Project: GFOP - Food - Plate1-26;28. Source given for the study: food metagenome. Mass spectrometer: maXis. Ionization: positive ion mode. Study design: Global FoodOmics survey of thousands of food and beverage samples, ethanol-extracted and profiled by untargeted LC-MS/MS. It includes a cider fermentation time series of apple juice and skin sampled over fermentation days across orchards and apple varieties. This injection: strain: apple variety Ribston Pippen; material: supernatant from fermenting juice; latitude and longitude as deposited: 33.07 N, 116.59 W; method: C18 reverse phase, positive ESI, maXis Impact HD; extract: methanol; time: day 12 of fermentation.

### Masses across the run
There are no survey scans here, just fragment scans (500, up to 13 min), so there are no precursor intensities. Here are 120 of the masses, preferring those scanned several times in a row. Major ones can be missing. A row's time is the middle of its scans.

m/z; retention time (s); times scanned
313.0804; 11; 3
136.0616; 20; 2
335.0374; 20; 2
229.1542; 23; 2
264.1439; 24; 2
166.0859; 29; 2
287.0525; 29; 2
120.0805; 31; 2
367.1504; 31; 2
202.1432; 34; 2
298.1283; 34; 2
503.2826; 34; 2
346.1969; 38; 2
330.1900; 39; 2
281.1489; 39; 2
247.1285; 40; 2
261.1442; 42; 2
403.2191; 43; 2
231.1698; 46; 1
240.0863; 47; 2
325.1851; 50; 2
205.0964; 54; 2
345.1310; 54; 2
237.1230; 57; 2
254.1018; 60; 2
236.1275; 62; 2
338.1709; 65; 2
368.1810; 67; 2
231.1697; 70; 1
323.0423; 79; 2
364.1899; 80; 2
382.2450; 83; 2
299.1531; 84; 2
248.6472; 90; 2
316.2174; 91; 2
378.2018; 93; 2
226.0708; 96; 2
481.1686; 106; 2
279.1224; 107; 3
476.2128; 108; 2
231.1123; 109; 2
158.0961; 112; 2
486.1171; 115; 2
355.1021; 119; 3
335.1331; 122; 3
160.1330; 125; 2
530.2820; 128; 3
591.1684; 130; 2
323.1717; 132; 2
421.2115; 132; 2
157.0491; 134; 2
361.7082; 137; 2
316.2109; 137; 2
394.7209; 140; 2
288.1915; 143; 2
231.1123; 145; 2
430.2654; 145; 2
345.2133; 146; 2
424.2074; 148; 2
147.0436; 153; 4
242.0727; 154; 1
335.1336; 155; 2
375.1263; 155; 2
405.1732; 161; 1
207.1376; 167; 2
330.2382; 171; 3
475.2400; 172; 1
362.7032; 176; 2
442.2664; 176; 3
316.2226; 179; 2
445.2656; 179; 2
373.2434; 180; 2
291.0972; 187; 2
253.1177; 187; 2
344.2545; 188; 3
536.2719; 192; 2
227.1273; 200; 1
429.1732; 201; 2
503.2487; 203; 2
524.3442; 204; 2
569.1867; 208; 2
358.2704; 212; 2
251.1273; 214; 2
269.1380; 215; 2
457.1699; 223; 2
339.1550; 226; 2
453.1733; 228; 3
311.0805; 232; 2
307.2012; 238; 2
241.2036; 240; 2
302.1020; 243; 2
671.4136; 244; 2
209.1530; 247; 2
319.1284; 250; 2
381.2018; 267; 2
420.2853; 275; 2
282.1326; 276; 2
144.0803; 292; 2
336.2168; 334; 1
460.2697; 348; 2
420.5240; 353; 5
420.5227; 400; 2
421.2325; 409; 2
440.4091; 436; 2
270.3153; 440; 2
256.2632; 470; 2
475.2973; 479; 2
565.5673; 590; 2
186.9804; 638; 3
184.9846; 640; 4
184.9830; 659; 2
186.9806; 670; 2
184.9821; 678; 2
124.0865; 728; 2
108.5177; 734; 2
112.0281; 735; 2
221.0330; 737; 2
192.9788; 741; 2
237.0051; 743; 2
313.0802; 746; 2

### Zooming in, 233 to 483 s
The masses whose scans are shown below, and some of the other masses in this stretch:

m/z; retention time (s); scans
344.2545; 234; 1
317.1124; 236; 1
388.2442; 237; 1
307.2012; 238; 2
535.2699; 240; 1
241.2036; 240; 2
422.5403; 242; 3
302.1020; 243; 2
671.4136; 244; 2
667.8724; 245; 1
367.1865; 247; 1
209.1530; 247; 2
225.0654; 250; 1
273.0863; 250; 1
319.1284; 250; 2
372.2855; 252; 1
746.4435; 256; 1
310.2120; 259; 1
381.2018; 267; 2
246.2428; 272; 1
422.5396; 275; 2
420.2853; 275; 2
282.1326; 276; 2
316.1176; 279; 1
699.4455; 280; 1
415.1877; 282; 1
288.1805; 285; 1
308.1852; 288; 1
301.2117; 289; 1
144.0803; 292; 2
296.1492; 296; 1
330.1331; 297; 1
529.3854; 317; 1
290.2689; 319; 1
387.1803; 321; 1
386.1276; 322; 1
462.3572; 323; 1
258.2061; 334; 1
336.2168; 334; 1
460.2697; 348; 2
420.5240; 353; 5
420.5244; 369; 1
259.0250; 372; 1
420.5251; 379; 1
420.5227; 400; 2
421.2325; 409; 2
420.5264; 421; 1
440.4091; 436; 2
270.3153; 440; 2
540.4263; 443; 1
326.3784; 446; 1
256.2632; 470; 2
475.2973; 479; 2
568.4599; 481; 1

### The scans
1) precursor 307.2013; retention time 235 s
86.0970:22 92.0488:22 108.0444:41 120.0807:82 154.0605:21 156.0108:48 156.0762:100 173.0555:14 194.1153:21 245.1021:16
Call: Ion formula C17H27N2O3+; adduct and structure open. This scan alone may not settle the call. Much of the strong signal is not assigned to this ion.

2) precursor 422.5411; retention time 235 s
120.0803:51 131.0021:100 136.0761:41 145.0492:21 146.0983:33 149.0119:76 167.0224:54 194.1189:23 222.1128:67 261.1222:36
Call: By mass alone: 136.0761 C8H10NO+. No confident formula. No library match.

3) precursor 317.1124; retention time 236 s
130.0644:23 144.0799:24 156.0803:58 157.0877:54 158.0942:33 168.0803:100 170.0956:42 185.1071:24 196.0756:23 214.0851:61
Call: Probably not a sample metabolite as such: calcium adduct ion, CaC10H21N4O5+. (p = 0.52)

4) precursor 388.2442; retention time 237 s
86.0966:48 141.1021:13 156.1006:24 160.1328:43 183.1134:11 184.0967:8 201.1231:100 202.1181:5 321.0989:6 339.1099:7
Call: Ion C18H34N3O6+, likely [M+H]+ of C18H33N3O6; structure open. (p = 0.98). Likely class: Polypeptides.
Peak formulas, by exact mass:
86.0966: C5H12N+
141.1021: C7H13N2O+
160.1328: C8H18NO2+
183.1134: C9H15N2O2+
184.0967: C9H14NO3+
201.1231: C9H17N2O3+ loss of C9H17NO3
202.1181: C8H16N3O3+ loss of C10H18O3

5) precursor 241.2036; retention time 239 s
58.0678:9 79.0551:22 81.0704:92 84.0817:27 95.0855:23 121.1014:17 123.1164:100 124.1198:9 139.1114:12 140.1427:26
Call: By mass alone: 140.1427 C9H18N+. No confident formula. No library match.

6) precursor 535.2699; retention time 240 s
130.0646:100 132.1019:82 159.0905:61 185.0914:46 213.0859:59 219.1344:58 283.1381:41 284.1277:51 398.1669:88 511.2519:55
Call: By mass alone: 132.1019 C6H14NO2+, 130.0646 C9H8N+. No confident formula. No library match.

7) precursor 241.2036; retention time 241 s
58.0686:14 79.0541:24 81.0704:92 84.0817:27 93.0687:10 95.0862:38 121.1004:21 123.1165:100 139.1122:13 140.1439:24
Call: By mass alone: 140.1439 C9H18N+. No confident formula. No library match.

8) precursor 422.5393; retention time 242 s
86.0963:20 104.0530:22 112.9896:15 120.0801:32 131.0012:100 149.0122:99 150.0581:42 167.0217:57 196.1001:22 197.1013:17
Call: By mass alone: 86.0963 C5H12N+. No confident formula. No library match.

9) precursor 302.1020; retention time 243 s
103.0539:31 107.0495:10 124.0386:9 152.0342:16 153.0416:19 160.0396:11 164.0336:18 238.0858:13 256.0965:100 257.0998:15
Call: Ion C16H16NO5+, likely [M+H]+ of C16H15NO5; structure open. (p = 0.98). Likely class: Carboxylic acids and derivatives.
Peak formulas, by exact mass:
103.0539: C8H7+ loss of C8H9NO5
107.0495: C7H7O+ loss of C9H9NO4
124.0386: C6H6NO2+ loss of C10H10O3
152.0342: C7H6NO3+ loss of C9H10O2
153.0416: C7H7NO3+•
160.0396: C9H6NO2+ loss of C7H10O3
164.0336: C8H6NO3+ loss of C8H10O2
238.0858: C15H12NO2+ loss of CH2O2 + H2O
256.0965: C15H14NO3+ loss of CH2O2
Possible structures for C16H15NO5 [M+H]+ (probability):
O=C(O)c1ccc(O)c(NC(Cc2ccccc2)C(=O)O)c1 0.14
something else 0.86

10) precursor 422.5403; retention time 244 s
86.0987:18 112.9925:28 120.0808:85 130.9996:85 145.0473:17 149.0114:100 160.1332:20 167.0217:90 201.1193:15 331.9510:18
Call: By mass alone: 160.1332 C8H18NO2+. No confident formula. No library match.

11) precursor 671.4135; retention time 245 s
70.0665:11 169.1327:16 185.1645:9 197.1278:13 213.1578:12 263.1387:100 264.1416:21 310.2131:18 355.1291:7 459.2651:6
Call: Ion C35H55N6O7+, likely [M+H]+ of C35H54N6O7; structure open. (p = 0.97).
Peak formulas, by exact mass:
169.1327: C9H17N2O+
185.1645: C10H21N2O+
197.1278: C10H17N2O2+
263.1387: C14H19N2O3+
310.2131: C16H28N3O3+

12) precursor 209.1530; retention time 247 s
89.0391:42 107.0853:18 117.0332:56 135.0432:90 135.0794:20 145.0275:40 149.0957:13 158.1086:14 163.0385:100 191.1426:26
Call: Ion C13H21O2+, likely [M+H]+ of C13H20O2; structure open. Much of the strong signal is not assigned to this ion.

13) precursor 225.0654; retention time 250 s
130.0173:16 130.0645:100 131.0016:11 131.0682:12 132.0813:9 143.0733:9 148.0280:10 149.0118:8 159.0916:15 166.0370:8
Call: By mass alone: 130.0645 C9H8N+. Ranked ion formulas (unconfirmed): C13H9N2O2+, score 0.55. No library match.

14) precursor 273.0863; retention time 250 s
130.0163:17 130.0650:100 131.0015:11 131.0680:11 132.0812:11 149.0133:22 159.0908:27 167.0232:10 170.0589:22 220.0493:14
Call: By mass alone: 159.0908 C10H11N2+, 132.0812 C9H10N+, 130.0650 C9H8N+. No confident formula. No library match.

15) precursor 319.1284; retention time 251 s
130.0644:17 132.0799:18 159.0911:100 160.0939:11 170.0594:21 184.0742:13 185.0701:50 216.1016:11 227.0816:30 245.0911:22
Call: Ion C16H19N2O5+, likely [M+H]+ of C16H18N2O5; structure open. (p = 0.99). Likely class: Carboxylic acids and derivatives.
Peak formulas, by exact mass:
130.0644: C9H8N+ loss of C7H11NO5
132.0799: C9H10N+ loss of C7H9NO5
159.0911: C10H11N2+ loss of C6H8O5
170.0594: C11H8NO+ loss of C5H11NO4
185.0701: C11H9N2O+ loss of C5H10O4
216.1016: C13H14NO2+ loss of C3H5NO3
227.0816: C13H11N2O2+ loss of C3H8O3
245.0911: C13H13N2O3+ loss of C3H6O2
Possible structures for C16H18N2O5 [M+H]+ (probability):
CCOC(=O)C(Cc1c[nH]c2ccccc12)NC(=O)CC(=O)O (in silico) 0.19
something else 0.81

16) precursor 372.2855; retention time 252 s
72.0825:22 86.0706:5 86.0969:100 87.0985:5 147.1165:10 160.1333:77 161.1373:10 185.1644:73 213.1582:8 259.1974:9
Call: Ion C19H38N3O4+, likely [M+H]+ of C19H37N3O4; structure open. (p = 0.96). Likely class: Polypeptides.
Peak formulas, by exact mass:
86.0706: C3H8N3+
86.0969: C5H12N+
147.1165: C11H15+
160.1333: C8H18NO2+
185.1644: C10H21N2O+ loss of C9H17NO3
213.1582: C11H21N2O2+ loss of C8H17NO2

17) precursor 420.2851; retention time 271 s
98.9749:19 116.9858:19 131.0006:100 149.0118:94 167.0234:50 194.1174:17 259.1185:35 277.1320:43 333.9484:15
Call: Tentative composition C23H38N3O4+. This scan alone may not settle the call.

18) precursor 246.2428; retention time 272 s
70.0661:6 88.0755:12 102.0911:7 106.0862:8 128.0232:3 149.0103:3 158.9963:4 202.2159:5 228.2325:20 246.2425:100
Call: Ion formula C14H32NO2+; adduct and structure open. This scan alone may not settle the call. (p = 0.94).
Peak formulas, by exact mass:
88.0755: C4H10NO+ loss of C10H22O
102.0911: C5H12NO+ loss of C9H20O
106.0862: C4H12NO2+ loss of C10H20
202.2159: C12H28NO+ loss of C2H4O
228.2325: C14H30NO+ loss of H2O
246.2425: precursor
Possible structures for C14H28O2 [M+NH4]+ (probability):
Myristic acid, CCCCCCCCCCCCCC(=O)O 0.27
something else 0.73

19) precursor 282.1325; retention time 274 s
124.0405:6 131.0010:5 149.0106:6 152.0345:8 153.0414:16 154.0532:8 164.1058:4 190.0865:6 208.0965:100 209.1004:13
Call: Ion C14H20NO5+, likely [M+H]+ of C14H19NO5; structure open. (p = 0.83).
Peak formulas, by exact mass:
152.0345: C7H6NO3+ loss of C7H14O2
153.0414: C7H7NO3+•
164.1058: C10H14NO+ loss of C4H6O4
190.0865: C11H12NO2+ loss of C3H8O3
208.0965: C11H14NO3+ loss of C3H6O2

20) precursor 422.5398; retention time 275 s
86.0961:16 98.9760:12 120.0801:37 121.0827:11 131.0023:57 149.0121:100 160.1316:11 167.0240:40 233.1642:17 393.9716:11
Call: By mass alone: 86.0961 C5H12N+. No confident formula. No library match.

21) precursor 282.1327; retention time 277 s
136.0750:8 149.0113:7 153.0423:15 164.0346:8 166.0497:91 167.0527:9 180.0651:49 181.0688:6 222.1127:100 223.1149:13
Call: Ion C14H20NO5+, likely [M+H]+ of C14H19NO5; structure open. (p = 0.87). Likely class: Carboxylic acids and derivatives.
Peak formulas, by exact mass:
136.0750: C8H10NO+ loss of C6H10O4
153.0423: C7H7NO3+•
164.0346: C8H6NO3+ loss of C6H14O2
166.0497: C8H8NO3+ loss of C6H12O2
180.0651: C9H10NO3+ loss of C5H10O2
222.1127: C12H16NO3+ loss of C2H4O2
Possible structures for C14H19NO5 [M+H]+ (probability):
COC(=O)C(CC(C)C)Nc1cc(C(=O)O)ccc1O (in silico) 0.14
something else 0.86

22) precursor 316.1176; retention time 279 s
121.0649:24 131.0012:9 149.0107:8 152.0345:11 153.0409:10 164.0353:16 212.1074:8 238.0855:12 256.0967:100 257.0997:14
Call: Tentative composition C17H18NO5+. (p = 0.51).
Peak formulas, by exact mass:
121.0649: C8H9O+ loss of C9H9NO4
152.0345: C7H6NO3+ loss of C10H12O2
212.1074: C14H14NO+ loss of C3H4O4
238.0855: C15H12NO2+ loss of C2H6O3
256.0967: C15H14NO3+ loss of C2H4O2

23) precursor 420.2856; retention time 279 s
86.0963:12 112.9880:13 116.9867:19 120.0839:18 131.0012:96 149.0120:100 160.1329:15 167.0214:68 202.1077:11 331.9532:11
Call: Ion C23H38N3O4+, likely [M+H]+ of C23H37N3O4; structure open.

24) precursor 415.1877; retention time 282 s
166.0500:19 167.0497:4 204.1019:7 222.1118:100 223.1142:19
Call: Ion C22H27N2O6+, likely [M+H]+ of C22H26N2O6; structure open. (p = 0.99). Likely class: Carboxylic acids and derivatives.
Peak formulas, by exact mass:
166.0500: C8H8NO3+
167.0497: C12H7O+
204.1019: C12H14NO2+
222.1118: C12H16NO3+ loss of C10H11NO3

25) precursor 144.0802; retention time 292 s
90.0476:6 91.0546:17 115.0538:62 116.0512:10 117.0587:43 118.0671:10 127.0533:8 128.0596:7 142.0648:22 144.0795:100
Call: Ion formula C10H10N+; adduct and structure open.

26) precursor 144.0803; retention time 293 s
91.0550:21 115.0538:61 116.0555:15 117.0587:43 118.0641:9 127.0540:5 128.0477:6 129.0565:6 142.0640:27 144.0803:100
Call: Ion formula C10H10N+; adduct and structure open.

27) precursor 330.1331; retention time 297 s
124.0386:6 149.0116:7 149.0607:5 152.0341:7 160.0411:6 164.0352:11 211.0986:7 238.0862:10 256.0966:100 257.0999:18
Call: Tentative composition C18H20NO5+. (p = 0.82).
Peak formulas, by exact mass:
124.0386: C6H6NO2+
152.0341: C7H6NO3+ loss of C11H14O2
238.0862: C15H12NO2+ loss of C3H8O3
256.0966: C15H14NO3+ loss of C3H6O2

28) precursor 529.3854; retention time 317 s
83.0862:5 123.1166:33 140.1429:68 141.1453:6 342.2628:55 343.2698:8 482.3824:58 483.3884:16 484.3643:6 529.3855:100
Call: Tentative composition C28H53N2O7+. (p = 0.58).
Peak formulas, by exact mass:
83.0862: C6H11+
123.1166: C9H15+
140.1429: C9H18N+
342.2628: C19H36NO4+ loss of C9H17NO3
484.3643: C27H50NO6+ loss of CH3NO
529.3855: precursor

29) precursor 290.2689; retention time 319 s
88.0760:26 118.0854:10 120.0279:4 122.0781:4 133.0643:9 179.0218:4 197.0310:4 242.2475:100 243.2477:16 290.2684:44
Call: Ion C16H36NO3+, likely [M+H]+ of C16H35NO3; structure open. (p = 0.80). Likely class: Organonitrogen compounds.
Peak formulas, by exact mass:
88.0760: C4H10NO+
118.0854: C5H12NO2+ loss of C11H24O
242.2475: C15H32NO+ loss of CH4O2
290.2684: precursor
Possible structures for C16H35NO3 [M+H]+ (probability):
N,N-bis(2-hydroxyethyl)dodecan-1-amine oxide, CCCCCCCCCCCC[N+]([O-])(CCO)CCO 0.46
something else 0.54

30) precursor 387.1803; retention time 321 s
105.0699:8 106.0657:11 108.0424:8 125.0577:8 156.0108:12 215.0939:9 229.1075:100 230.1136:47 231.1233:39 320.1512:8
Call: By mass alone: 106.0657 C7H8N+, 105.0699 C8H9+. No confident formula. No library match.

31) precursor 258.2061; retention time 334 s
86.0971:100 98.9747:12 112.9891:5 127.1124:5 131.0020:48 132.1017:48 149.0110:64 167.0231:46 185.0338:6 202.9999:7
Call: Ion C14H28NO3+, likely [M+H]+ of C14H27NO3; structure open. Much of the strong signal is not assigned to this ion.

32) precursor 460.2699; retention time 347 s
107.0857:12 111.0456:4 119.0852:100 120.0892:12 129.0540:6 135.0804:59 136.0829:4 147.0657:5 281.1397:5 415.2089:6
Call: By mass alone: 135.0804 C9H11O+, 119.0852 C9H11+, 107.0857 C8H11+. No confident formula. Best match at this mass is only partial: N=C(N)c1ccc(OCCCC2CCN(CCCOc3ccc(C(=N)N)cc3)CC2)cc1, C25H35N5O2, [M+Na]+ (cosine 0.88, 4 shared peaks).

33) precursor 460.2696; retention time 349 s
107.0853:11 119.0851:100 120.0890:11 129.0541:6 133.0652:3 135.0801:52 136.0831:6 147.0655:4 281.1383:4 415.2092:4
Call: By mass alone: 119.0851 C9H11+, 107.0853 C8H11+. No confident formula. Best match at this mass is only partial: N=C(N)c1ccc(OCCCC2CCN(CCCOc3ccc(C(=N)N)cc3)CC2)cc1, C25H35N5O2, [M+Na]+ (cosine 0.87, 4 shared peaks).

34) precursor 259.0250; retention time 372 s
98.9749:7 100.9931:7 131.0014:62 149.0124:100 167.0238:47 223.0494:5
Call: Likely metal adduct ion. (p = 0.82)

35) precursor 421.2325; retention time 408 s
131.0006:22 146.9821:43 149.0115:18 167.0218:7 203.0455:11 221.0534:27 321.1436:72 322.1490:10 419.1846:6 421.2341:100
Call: [M+Na]+ of C18H39O7P, probably Tri(butoxyethyl)phosphate, CCCCOCCOP(=O)(OCCOCCCC)OCCOCCCC. (p = 0.90). Likely class: Organic phosphoric acids and derivatives.
Peak formulas, by exact mass:
146.9821: C2H5NaO4P+
221.0534: C6H15NaO5P+
321.1436: C12H27NaO6P+ loss of C6H12O
421.2341: precursor
Possible structures for C18H39O7P [M+Na]+ (probability):
Tri(butoxyethyl)phosphate, CCCCOCCOP(=O)(OCCOCCCC)OCCOCCCC 0.90
something else 0.10

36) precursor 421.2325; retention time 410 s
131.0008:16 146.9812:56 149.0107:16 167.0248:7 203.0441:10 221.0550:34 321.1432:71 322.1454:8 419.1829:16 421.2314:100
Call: [M+Na]+ of C18H39O7P, probably Tri(butoxyethyl)phosphate, CCCCOCCOP(=O)(OCCOCCCC)OCCOCCCC. (p = 0.90). Likely class: Organic phosphoric acids and derivatives.
Peak formulas, by exact mass:
146.9812: C2H5NaO4P+
203.0441: C6H13NaO4P+
221.0550: C6H15NaO5P+
321.1432: C12H27NaO6P+ loss of C6H12O
421.2314: precursor
Possible structures for C18H39O7P [M+Na]+ (probability):
Tri(butoxyethyl)phosphate, CCCCOCCOP(=O)(OCCOCCCC)OCCOCCCC 0.90
something else 0.10

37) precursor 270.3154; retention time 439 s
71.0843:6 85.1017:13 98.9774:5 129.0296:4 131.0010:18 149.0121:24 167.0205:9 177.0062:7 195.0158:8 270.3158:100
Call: Ion formula C18H40N+; adduct and structure open.

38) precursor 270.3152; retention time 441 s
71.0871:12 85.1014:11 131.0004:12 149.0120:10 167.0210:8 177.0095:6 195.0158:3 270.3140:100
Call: Ion formula C18H40N+; adduct and structure open.

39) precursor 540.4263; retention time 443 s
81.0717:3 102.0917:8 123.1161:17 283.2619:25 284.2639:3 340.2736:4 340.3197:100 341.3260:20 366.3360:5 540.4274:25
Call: Ion C31H58NO6+, likely [M+H]+ of C31H57NO6; structure open. (p = 0.81). Likely class: Fatty Acyls.
Peak formulas, by exact mass:
102.0917: C5H12NO+
123.1161: C9H15+
283.2619: C18H35O2+
340.3197: C21H42NO2+
366.3360: C23H44NO2+ loss of C8H14O4
540.4274: precursor
Possible structures for C31H57NO6 [M+H]+ (probability):
CCCCCCCCCCCCCCCC(=O)OCCN1C(C)(C)CC(OC(=O)CCC(=O)O)CC1(C)C (in silico) 0.23
something else 0.77

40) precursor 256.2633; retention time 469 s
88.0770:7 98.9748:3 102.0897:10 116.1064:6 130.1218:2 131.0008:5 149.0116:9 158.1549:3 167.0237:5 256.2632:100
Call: Ion formula C16H34NO+; adduct and structure open. This scan alone may not settle the call.

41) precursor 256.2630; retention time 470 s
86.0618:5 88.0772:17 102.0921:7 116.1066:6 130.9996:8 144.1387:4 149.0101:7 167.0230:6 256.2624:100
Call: Ion formula C16H34NO+; adduct and structure open. This scan alone may not settle the call.

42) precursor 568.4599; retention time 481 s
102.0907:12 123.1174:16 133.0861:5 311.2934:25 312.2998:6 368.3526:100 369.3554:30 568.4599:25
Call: Ion C33H62NO6+, likely [M+H]+ of C33H61NO6; structure open. (p = 0.88).
Peak formulas, by exact mass:
102.0907: C5H12NO+
123.1174: C9H15+
311.2934: C20H39O2+
368.3526: C23H46NO2+
568.4599: precursor
Possible structures for C33H61NO6 [M+H]+ (probability):
CCCCCCCCCCCCCCCCCC(=O)OCCN1C(C)(C)CC(OC(=O)CCC(=O)O)CC1(C)C (in silico) 0.22
something else 0.78

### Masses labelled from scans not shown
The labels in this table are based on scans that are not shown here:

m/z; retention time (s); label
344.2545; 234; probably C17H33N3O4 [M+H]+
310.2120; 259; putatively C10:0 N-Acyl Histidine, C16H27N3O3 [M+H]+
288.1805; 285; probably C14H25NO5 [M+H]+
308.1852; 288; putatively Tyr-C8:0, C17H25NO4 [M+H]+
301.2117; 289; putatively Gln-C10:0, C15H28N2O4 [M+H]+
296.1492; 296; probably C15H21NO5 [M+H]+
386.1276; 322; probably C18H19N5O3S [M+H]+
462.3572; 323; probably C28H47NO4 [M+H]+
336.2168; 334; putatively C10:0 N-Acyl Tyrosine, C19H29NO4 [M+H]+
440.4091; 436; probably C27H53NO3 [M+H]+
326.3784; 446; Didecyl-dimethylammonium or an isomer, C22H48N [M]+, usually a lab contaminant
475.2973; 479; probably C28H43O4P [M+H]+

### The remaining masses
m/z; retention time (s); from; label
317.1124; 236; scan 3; probably a calcium adduct ion
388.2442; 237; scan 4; probably C18H33N3O6 [M+H]+
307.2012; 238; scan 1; probably C17H27N2O3+ (the spectrum may be mixed)
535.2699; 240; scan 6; unassigned
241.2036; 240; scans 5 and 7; unassigned
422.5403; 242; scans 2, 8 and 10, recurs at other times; unassigned (perhaps background, or a peak's tail)
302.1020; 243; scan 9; probably C16H15NO5 [M+H]+
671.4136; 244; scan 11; probably C35H54N6O7 [M+H]+
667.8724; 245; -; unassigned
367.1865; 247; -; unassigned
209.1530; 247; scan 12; probably C13H20O2 [M+H]+ (the spectrum may be mixed)
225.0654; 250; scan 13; unassigned
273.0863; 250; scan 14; unassigned
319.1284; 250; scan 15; probably C16H18N2O5 [M+H]+
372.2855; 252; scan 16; probably C19H37N3O4 [M+H]+
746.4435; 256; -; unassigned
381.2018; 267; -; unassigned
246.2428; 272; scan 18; probably C14H32NO2+
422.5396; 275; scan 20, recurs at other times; unassigned (perhaps background, or a peak's tail)
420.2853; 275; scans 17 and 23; probably C23H37N3O4 [M+H]+
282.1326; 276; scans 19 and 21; probably C14H19NO5 [M+H]+
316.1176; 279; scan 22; tentatively C17H18NO5+
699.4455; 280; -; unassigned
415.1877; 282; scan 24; probably C22H26N2O6 [M+H]+
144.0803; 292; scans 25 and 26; probably C10H10N+
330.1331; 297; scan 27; tentatively C18H20NO5+
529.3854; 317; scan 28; tentatively C28H53N2O7+
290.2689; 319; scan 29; probably C16H35NO3 [M+H]+
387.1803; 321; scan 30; unassigned
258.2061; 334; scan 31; probably C14H27NO3 [M+H]+ (the spectrum may be mixed)
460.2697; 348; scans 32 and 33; unassigned
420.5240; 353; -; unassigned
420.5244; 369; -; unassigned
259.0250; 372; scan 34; probably a metal adduct ion
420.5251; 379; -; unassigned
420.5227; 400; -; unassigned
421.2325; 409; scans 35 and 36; likely Tri(butoxyethyl)phosphate, C18H39O7P [M+Na]+, usually a lab contaminant
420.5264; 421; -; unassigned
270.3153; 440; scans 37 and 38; probably C18H40N+
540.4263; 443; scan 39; probably C31H57NO6 [M+H]+
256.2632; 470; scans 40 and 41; probably C16H34NO+
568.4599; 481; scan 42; probably C33H61NO6 [M+H]+